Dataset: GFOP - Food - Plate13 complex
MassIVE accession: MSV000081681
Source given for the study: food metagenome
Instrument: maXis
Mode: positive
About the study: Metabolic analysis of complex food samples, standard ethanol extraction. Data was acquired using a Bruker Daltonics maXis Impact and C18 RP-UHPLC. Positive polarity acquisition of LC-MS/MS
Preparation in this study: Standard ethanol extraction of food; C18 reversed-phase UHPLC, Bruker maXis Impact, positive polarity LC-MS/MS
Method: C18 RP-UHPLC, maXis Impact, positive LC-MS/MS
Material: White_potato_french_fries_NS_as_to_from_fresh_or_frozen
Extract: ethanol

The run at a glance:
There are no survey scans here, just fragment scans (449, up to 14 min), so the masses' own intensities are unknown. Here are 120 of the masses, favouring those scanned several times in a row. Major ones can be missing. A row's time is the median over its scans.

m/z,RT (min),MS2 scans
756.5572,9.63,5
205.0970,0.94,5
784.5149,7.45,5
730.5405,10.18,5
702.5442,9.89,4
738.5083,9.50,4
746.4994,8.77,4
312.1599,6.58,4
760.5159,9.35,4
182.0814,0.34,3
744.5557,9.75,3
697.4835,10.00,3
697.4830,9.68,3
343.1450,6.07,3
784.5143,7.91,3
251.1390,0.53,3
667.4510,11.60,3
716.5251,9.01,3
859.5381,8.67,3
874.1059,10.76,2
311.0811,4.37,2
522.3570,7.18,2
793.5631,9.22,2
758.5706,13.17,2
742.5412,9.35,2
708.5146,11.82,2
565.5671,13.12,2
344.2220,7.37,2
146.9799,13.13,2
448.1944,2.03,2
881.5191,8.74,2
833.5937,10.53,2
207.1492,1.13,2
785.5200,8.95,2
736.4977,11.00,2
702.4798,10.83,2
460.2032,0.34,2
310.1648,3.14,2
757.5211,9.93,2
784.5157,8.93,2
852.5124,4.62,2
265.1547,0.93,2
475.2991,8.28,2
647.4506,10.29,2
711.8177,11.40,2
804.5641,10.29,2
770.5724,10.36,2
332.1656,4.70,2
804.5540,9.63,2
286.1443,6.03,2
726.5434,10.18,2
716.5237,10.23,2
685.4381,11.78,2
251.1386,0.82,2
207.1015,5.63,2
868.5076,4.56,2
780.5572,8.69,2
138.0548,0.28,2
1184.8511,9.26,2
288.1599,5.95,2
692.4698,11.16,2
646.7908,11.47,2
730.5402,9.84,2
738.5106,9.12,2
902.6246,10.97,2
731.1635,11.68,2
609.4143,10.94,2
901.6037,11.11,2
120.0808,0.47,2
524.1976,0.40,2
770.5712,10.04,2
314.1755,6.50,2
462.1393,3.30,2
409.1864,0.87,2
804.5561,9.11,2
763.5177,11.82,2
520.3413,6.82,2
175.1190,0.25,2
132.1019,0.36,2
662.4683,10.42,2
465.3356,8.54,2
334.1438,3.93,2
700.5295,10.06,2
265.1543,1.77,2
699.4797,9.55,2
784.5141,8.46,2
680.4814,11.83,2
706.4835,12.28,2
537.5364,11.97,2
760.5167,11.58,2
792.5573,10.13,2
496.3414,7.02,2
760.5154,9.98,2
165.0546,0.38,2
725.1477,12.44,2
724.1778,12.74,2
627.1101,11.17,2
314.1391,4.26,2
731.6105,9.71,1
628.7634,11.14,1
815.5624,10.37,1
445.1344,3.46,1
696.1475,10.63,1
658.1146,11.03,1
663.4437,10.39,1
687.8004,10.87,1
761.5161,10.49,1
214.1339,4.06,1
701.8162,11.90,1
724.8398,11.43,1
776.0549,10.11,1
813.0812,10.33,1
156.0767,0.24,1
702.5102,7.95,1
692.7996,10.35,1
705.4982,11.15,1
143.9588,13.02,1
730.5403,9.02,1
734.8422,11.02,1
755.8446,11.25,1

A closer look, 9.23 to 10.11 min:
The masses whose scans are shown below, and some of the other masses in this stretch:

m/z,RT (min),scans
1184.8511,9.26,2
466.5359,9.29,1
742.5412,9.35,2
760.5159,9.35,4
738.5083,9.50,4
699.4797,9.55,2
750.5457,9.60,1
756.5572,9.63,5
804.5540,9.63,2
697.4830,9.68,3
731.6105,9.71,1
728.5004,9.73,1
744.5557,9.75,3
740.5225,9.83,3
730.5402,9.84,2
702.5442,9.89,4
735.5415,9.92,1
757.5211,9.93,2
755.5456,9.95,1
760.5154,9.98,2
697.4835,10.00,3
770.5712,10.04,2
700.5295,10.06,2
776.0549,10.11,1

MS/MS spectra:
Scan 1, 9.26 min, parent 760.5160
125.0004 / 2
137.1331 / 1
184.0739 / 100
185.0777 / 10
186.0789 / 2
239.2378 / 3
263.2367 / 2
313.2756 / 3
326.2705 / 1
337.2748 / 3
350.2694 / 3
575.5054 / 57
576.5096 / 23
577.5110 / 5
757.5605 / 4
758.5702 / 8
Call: Level 3: PS 34:2 | C40H74NO10P | [M+H]+.
Fragment ions:
- m/z 575.5054 C37H67O4+

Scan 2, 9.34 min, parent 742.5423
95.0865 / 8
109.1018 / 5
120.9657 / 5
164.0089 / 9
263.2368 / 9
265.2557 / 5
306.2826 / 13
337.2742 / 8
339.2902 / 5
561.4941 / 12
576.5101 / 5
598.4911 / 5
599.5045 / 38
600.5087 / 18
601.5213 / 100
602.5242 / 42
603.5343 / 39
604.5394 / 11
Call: Level 3: PE 36:3 | C41H76NO8P | [M+H]+.
Fragment ions:
- m/z 603.5343 C39H71O4+
- m/z 601.5213 C39H69O4+
- m/z 599.5045 C39H67O4+
- m/z 576.5101 C33H71NO4P+
- m/z 339.2902 C21H39O3+
- m/z 337.2742 C21H37O3+
- m/z 263.2368 C18H31O+
- m/z 109.1018 C8H13+
- m/z 95.0865 C7H11+

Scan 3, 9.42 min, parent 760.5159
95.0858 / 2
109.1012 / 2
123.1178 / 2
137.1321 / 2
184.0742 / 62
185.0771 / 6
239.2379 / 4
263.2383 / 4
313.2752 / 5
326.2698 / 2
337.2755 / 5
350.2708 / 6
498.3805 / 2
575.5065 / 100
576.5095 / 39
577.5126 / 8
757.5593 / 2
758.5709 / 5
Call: [M+H]+ of PS 34:2, C40H74NO10P (rule-based lipid annotation). Only the total of carbons and double bonds is known.
Fragment ions:
- m/z 575.5065 C37H67O4+
- m/z 350.2708 C21H36NO3+
- m/z 337.2755 C21H37O3+
- m/z 313.2752 C19H37O3+
- m/z 263.2383 C18H31O+
- m/z 239.2379 C16H31O+

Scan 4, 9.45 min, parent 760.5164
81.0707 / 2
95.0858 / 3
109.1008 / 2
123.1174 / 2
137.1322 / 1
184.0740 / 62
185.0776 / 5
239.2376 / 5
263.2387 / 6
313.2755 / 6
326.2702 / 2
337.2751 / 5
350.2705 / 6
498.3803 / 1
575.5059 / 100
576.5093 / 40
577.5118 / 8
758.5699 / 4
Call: Level 3: PS 34:2 | C40H74NO10P | [M+H]+.
Fragment ions:
- m/z 575.5059 C37H67O4+
- m/z 350.2705 C21H36NO3+
- m/z 337.2751 C21H37O3+
- m/z 313.2755 C19H37O3+
- m/z 263.2387 C18H31O+
- m/z 239.2376 C16H31O+

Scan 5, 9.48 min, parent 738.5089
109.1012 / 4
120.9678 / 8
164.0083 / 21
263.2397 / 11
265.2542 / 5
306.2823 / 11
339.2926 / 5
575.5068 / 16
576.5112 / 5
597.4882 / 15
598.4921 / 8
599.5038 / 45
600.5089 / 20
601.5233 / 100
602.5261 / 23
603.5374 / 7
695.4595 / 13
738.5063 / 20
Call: C39H74NNaO8P+; most likely C39H74NO8P as [M+Na]+. No structure assigned. (p = 0.83). Class: Glycerophospholipids.
Fragment ions:
- m/z 738.5063 C39H74NNaO8P+ precursor
- m/z 695.4595 C37H69NaO8P+ loss of C2H5N
- m/z 599.5038 C37H68NaO4+
- m/z 598.4921 C33H70NNaO4P+
- m/z 575.5068 C37H67O4+
- m/z 265.2542 C18H33O+
- m/z 164.0083 C2H8NNaO4P+
- m/z 120.9678 C2H2O4P+
- m/z 109.1012 C8H13+

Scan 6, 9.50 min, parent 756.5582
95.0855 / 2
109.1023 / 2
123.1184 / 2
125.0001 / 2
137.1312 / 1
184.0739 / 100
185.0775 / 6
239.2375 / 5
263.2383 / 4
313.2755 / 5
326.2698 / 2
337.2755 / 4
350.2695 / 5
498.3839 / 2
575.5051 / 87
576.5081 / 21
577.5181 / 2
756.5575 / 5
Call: phosphatidylcholine; PC 34:3; C42H78NO8P; [M+H]+. Only the total of carbons and double bonds is known.
Fragment ions:
- m/z 756.5575 C42H79NO8P+ precursor
- m/z 575.5051 C37H67O4+
- m/z 350.2695 C21H36NO3+
- m/z 313.2755 C19H37O3+
- m/z 263.2383 C18H31O+
- m/z 239.2375 C16H31O+
- m/z 184.0739 C5H15NO4P+

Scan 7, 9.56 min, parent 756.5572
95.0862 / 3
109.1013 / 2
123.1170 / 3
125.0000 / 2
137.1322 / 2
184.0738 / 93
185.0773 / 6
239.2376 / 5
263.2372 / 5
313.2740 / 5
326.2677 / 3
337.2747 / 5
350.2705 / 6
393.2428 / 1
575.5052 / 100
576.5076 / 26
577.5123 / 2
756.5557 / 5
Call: [M+H]+ of PC 34:3, C42H78NO8P (rule-based lipid annotation).
Fragment ions:
- m/z 756.5557 C42H79NO8P+ precursor
- m/z 575.5052 C37H67O4+
- m/z 350.2705 C21H36NO3+
- m/z 337.2747 C21H37O3+
- m/z 313.2740 C19H37O3+
- m/z 263.2372 C18H31O+
- m/z 239.2376 C16H31O+
- m/z 184.0738 C5H15NO4P+

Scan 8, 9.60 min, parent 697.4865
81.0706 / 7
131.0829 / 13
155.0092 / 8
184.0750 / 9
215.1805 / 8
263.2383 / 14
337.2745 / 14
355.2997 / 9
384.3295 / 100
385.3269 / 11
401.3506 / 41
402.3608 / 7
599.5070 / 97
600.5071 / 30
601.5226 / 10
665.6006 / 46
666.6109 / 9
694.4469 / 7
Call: Best ion formula, uncertain: C39H70O8P+.

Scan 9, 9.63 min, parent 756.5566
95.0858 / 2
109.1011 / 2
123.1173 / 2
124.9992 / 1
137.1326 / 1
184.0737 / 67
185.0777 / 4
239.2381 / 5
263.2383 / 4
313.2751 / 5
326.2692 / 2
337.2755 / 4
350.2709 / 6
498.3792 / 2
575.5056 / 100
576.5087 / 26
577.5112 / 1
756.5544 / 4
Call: Lipid: PC 34:3 (C42H78NO8P, [M+H]+). Only the total of carbons and double bonds is known.
Fragment ions:
- m/z 756.5544 C42H79NO8P+ precursor
- m/z 575.5056 C37H67O4+
- m/z 350.2709 C21H36NO3+
- m/z 337.2755 C21H37O3+
- m/z 313.2751 C19H37O3+
- m/z 263.2383 C18H31O+
- m/z 239.2381 C16H31O+
- m/z 184.0737 C5H15NO4P+

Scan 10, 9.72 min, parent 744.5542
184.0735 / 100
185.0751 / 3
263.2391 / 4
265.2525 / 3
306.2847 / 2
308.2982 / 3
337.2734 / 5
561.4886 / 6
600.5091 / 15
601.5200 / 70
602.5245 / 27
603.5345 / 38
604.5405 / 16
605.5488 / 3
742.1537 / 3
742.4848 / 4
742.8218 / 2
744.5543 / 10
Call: Composition C41H79NO8P+; not identified further. (p = 0.99). Class: Glycerophospholipids.
Fragment ions:
- m/z 744.5543 C41H79NO8P+ precursor
- m/z 603.5345 C39H71O4+
- m/z 601.5200 C39H69O4+
- m/z 600.5091 C35H71NO4P+
- m/z 561.4886 C36H65O4+
- m/z 337.2734 C21H37O3+
- m/z 184.0735 C5H15NO4P+

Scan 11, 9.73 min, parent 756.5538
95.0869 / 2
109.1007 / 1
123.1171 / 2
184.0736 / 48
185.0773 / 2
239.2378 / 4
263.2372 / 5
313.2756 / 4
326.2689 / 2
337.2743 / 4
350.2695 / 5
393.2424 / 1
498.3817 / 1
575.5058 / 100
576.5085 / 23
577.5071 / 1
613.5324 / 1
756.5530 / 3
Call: Likely the lipid PC 34:3 (C42H78NO8P, [M+H]+). (p = 0.88).
Fragment ions:
- m/z 756.5530 C42H79NO8P+ precursor
- m/z 575.5058 C37H67O4+
- m/z 350.2695 C21H36NO3+
- m/z 337.2743 C21H37O3+
- m/z 313.2756 C19H37O3+
- m/z 263.2372 C18H31O+
- m/z 184.0736 C5H15NO4P+

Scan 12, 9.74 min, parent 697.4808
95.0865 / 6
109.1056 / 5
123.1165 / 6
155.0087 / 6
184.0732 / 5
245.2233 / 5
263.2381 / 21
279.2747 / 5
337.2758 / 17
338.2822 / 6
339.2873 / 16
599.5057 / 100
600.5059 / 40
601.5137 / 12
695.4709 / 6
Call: C39H70O8P+; most likely C39H69O8P as [M+H]+. No structure assigned. (p = 0.95). Class: Glycerophospholipids.
Fragment ions:
- m/z 599.5057 C39H67O4+ loss of H3PO4
- m/z 337.2758 C21H37O3+
- m/z 263.2381 C18H31O+
- m/z 123.1165 C9H15+
- m/z 95.0865 C7H11+

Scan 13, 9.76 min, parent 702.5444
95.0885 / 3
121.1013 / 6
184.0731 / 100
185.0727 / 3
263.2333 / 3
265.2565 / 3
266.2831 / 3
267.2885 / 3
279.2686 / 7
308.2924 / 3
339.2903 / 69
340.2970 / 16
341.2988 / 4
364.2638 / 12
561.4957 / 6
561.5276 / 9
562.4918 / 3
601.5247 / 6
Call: Composition C39H77NO7P+; not identified further. (p = 1.00). Class: Glycerophospholipids.
Fragment ions:
- m/z 561.5276 C37H69O3+
- m/z 339.2903 C21H39O3+
- m/z 279.2686 C19H35O+
- m/z 184.0731 C5H15NO4P+
- m/z 121.1013 C9H13+

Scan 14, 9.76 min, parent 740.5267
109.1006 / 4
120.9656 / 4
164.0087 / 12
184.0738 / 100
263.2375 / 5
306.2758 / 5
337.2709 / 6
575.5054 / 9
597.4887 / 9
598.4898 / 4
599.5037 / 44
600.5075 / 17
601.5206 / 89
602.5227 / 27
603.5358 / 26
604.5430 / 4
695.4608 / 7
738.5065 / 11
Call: Composition C41H75NO8P+; not identified further. (p = 0.99). Class: Glycerophospholipids.
Fragment ions:
- m/z 603.5358 C39H71O4+
- m/z 601.5206 C39H69O4+
- m/z 599.5037 C39H67O4+
- m/z 575.5054 C37H67O4+
- m/z 263.2375 C18H31O+
- m/z 184.0738 C5H15NO4P+
- m/z 109.1006 C8H13+

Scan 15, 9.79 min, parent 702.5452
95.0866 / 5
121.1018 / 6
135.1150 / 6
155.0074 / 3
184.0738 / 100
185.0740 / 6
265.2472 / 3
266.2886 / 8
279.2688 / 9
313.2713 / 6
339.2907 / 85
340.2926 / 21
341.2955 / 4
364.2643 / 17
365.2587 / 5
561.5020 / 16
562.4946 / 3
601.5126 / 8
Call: Composition C39H77NO7P+; not identified further. (p = 1.00). Class: Glycerophospholipids.
Fragment ions:
- m/z 561.5020 C33H70O4P+
- m/z 339.2907 C21H39O3+
- m/z 279.2688 C19H35O+
- m/z 184.0738 C5H15NO4P+
- m/z 121.1018 C9H13+
- m/z 95.0866 C7H11+

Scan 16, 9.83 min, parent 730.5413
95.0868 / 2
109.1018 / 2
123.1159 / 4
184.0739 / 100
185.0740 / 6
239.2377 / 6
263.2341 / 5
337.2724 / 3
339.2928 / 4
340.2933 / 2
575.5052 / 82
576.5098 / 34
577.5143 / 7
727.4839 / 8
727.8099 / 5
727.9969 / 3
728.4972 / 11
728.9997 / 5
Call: Lipid: PC 32:2 (C40H76NO8P, [M+H]+). Only the total of carbons and double bonds is known.
Fragment ions:
- m/z 575.5052 C37H67O4+
- m/z 239.2377 C16H31O+
- m/z 184.0739 C5H15NO4P+

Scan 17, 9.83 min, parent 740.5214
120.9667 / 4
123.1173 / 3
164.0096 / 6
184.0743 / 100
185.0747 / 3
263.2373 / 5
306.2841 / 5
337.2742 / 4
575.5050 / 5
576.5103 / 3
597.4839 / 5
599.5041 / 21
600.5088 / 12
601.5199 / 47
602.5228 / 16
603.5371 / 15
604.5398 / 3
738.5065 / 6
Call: Composition C41H75NO8P+; not identified further. (p = 1.00). Class: Glycerophospholipids.
Fragment ions:
- m/z 603.5371 C39H71O4+
- m/z 601.5199 C39H69O4+
- m/z 600.5088 C35H71NO4P+
- m/z 599.5041 C39H67O4+
- m/z 575.5050 C37H67O4+
- m/z 337.2742 C21H37O3+
- m/z 263.2373 C18H31O+
- m/z 184.0743 C5H15NO4P+

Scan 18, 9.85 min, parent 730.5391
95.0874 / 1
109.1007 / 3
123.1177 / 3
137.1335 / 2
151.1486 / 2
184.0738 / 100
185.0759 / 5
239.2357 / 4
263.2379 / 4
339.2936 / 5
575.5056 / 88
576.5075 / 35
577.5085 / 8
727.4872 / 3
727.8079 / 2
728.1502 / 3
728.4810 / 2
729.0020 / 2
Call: [M+H]+ of PC 32:2, C40H76NO8P (rule-based lipid annotation).
Fragment ions:
- m/z 575.5056 C37H67O4+
- m/z 184.0738 C5H15NO4P+

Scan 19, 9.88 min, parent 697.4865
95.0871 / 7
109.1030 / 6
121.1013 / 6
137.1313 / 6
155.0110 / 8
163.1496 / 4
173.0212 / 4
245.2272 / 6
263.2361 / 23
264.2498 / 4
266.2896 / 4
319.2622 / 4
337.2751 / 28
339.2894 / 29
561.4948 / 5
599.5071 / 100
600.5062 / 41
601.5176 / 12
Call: C39H70O8P+; most likely C39H69O8P as [M+H]+. No structure assigned. (p = 0.94). Class: Glycerophospholipids.
Fragment ions:
- m/z 601.5176 C39H69O4+ loss of HO4P
- m/z 599.5071 C39H67O4+ loss of H3PO4
- m/z 339.2894 C21H39O3+
- m/z 337.2751 C21H37O3+
- m/z 319.2622 C21H35O2+
- m/z 263.2361 C18H31O+
- m/z 245.2272 C18H29+
- m/z 155.0110 C3H8O5P+
- m/z 121.1013 C9H13+

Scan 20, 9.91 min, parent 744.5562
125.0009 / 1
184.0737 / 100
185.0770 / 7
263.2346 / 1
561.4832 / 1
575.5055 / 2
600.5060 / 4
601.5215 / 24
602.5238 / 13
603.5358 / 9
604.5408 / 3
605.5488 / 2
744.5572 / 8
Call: Composition C41H79NO8P+; not identified further. (p = 0.99). Class: Glycerophospholipids.
Fragment ions:
- m/z 744.5572 C41H79NO8P+ precursor
- m/z 603.5358 C39H71O4+
- m/z 601.5215 C39H69O4+
- m/z 184.0737 C5H15NO4P+

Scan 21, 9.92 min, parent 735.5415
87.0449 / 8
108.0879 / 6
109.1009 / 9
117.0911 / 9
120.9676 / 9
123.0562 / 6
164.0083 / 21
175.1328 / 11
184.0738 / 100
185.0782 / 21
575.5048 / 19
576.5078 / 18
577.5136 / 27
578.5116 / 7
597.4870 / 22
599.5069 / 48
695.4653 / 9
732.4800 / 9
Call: By mass alone: 109.1009 C8H13+, 87.0449 C4H7O2+. No confident formula. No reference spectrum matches.

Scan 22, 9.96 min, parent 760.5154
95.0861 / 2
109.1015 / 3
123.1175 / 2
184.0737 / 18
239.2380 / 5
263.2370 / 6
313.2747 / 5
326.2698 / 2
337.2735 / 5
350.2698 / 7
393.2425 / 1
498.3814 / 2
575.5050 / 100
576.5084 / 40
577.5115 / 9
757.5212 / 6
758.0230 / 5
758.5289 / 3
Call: Fragments are those of a phosphatidylserine. Mass fits PS 34:2, C40H74NO10P, as [M+H]+. Only the total of carbons and double bonds is known.
Fragment ions:
- m/z 575.5050 C37H67O4+
- m/z 350.2698 C21H36NO3+
- m/z 337.2735 C21H37O3+
- m/z 313.2747 C19H37O3+
- m/z 263.2370 C18H31O+
- m/z 239.2380 C16H31O+

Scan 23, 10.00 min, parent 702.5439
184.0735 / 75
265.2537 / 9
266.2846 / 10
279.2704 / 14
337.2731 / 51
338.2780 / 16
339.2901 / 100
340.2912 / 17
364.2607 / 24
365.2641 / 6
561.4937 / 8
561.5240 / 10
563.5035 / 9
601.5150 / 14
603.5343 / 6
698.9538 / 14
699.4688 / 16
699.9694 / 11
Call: Composition C39H77NO7P+; not identified further. (p = 0.99). Class: Glycerophospholipids.
Fragment ions:
- m/z 603.5343 C39H71O4+
- m/z 563.5035 C36H67O4+
- m/z 561.5240 C37H69O3+
- m/z 364.2607 C18H39NO4P+
- m/z 339.2901 C21H39O3+
- m/z 337.2731 C21H37O3+
- m/z 279.2704 C19H35O+
- m/z 266.2846 C18H36N+
- m/z 265.2537 C18H33O+
- m/z 184.0735 C5H15NO4P+

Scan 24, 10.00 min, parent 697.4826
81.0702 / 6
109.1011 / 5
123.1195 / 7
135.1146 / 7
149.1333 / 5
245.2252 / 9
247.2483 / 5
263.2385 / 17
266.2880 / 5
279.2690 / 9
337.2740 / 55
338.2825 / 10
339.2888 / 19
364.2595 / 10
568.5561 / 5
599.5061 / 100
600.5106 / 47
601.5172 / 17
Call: C39H70O8P+; most likely C39H69O8P as [M+H]+. No structure assigned. (p = 0.95). Class: Glycerophospholipids.
Fragment ions:
- m/z 601.5172 C39H69O4+ loss of HO4P
- m/z 599.5061 C39H67O4+ loss of H3PO4
- m/z 339.2888 C21H39O3+
- m/z 337.2740 C21H37O3+
- m/z 279.2690 C19H35O+
- m/z 263.2385 C18H31O+
- m/z 245.2252 C18H29+
- m/z 149.1333 C11H17+
- m/z 109.1011 C8H13+
- m/z 81.0702 C6H9+

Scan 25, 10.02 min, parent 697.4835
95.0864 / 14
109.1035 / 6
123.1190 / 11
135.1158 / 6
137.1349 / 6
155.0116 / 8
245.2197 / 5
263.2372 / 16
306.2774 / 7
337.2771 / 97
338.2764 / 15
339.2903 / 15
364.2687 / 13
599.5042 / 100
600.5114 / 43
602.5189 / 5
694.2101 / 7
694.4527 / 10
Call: Precursor loses H3PO4 to 599.5042. By mass alone: 95.0864 C7H11+. No confident formula. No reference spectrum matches.

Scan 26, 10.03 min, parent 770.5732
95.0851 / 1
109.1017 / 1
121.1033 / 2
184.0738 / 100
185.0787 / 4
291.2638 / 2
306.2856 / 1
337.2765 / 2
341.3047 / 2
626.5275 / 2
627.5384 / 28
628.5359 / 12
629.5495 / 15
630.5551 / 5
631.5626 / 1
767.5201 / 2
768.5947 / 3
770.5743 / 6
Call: Best ion formula, uncertain: C43H81NO8P+. (p = 0.88). Class: Glycerophospholipids.
Fragment ions:
- m/z 770.5743 C43H81NO8P+ precursor
- m/z 629.5495 C41H73O4+
- m/z 627.5384 C41H71O4+
- m/z 184.0738 C5H15NO4P+

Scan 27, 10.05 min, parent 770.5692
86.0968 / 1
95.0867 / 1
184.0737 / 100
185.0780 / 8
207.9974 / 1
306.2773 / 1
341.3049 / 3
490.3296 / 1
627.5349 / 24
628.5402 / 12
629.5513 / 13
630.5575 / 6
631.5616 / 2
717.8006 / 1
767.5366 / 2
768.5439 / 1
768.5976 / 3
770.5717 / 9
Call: Composition C43H81NO8P+; not identified further. (p = 1.00). Class: Glycerophospholipids.
Fragment ions:
- m/z 770.5717 C43H81NO8P+ precursor
- m/z 629.5513 C41H73O4+
- m/z 628.5402 C37H75NO4P+
- m/z 627.5349 C41H71O4+
- m/z 184.0737 C5H15NO4P+

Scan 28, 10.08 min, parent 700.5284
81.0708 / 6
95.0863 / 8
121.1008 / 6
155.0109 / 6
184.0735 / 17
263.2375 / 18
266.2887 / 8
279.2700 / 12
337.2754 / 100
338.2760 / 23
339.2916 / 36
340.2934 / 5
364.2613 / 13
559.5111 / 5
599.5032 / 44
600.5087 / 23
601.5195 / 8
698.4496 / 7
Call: Composition C39H75NO7P+; not identified further. (p = 1.00). Class: Glycerophospholipids.
Fragment ions:
- m/z 601.5195 C39H69O4+
- m/z 600.5087 C35H71NO4P+
- m/z 599.5032 C39H67O4+
- m/z 559.5111 C37H67O3+
- m/z 364.2613 C18H39NO4P+
- m/z 339.2916 C21H39O3+
- m/z 337.2754 C21H37O3+
- m/z 279.2700 C19H35O+
- m/z 263.2375 C18H31O+
- m/z 184.0735 C5H15NO4P+
- m/z 155.0109 C3H8O5P+
- m/z 121.1008 C9H13+
- m/z 95.0863 C7H11+
- m/z 81.0708 C6H9+

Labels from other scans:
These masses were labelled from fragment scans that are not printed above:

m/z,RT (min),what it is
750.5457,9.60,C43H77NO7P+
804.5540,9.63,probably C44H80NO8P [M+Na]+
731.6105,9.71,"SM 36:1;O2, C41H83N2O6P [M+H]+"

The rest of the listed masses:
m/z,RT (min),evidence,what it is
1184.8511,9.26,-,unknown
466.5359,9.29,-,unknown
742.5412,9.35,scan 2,"PE 36:3, C41H76NO8P [M+H]+"
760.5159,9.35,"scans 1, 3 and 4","PS 34:2, C40H74NO10P [M+H]+"
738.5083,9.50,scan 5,probably C39H74NO8P [M+Na]+
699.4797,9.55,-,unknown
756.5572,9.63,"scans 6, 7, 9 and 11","PC 34:3, C42H78NO8P [M+H]+"
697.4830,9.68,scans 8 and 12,probably C39H69O8P [M+H]+
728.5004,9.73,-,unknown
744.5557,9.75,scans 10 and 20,C41H79NO8P+
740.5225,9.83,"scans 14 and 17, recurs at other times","C41H75NO8P+ (perhaps background, or a peak's tail)"
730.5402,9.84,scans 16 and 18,"PC 32:2, C40H76NO8P [M+H]+"
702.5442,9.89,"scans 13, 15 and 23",C39H77NO7P+
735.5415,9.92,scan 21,unknown
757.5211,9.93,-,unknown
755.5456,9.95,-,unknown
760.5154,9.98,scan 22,"PS 34:2, C40H74NO10P [M+H]+"
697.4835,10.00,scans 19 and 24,probably C39H69O8P [M+H]+
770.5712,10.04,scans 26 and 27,tentatively C43H81NO8P+
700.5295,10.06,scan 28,C39H75NO7P+
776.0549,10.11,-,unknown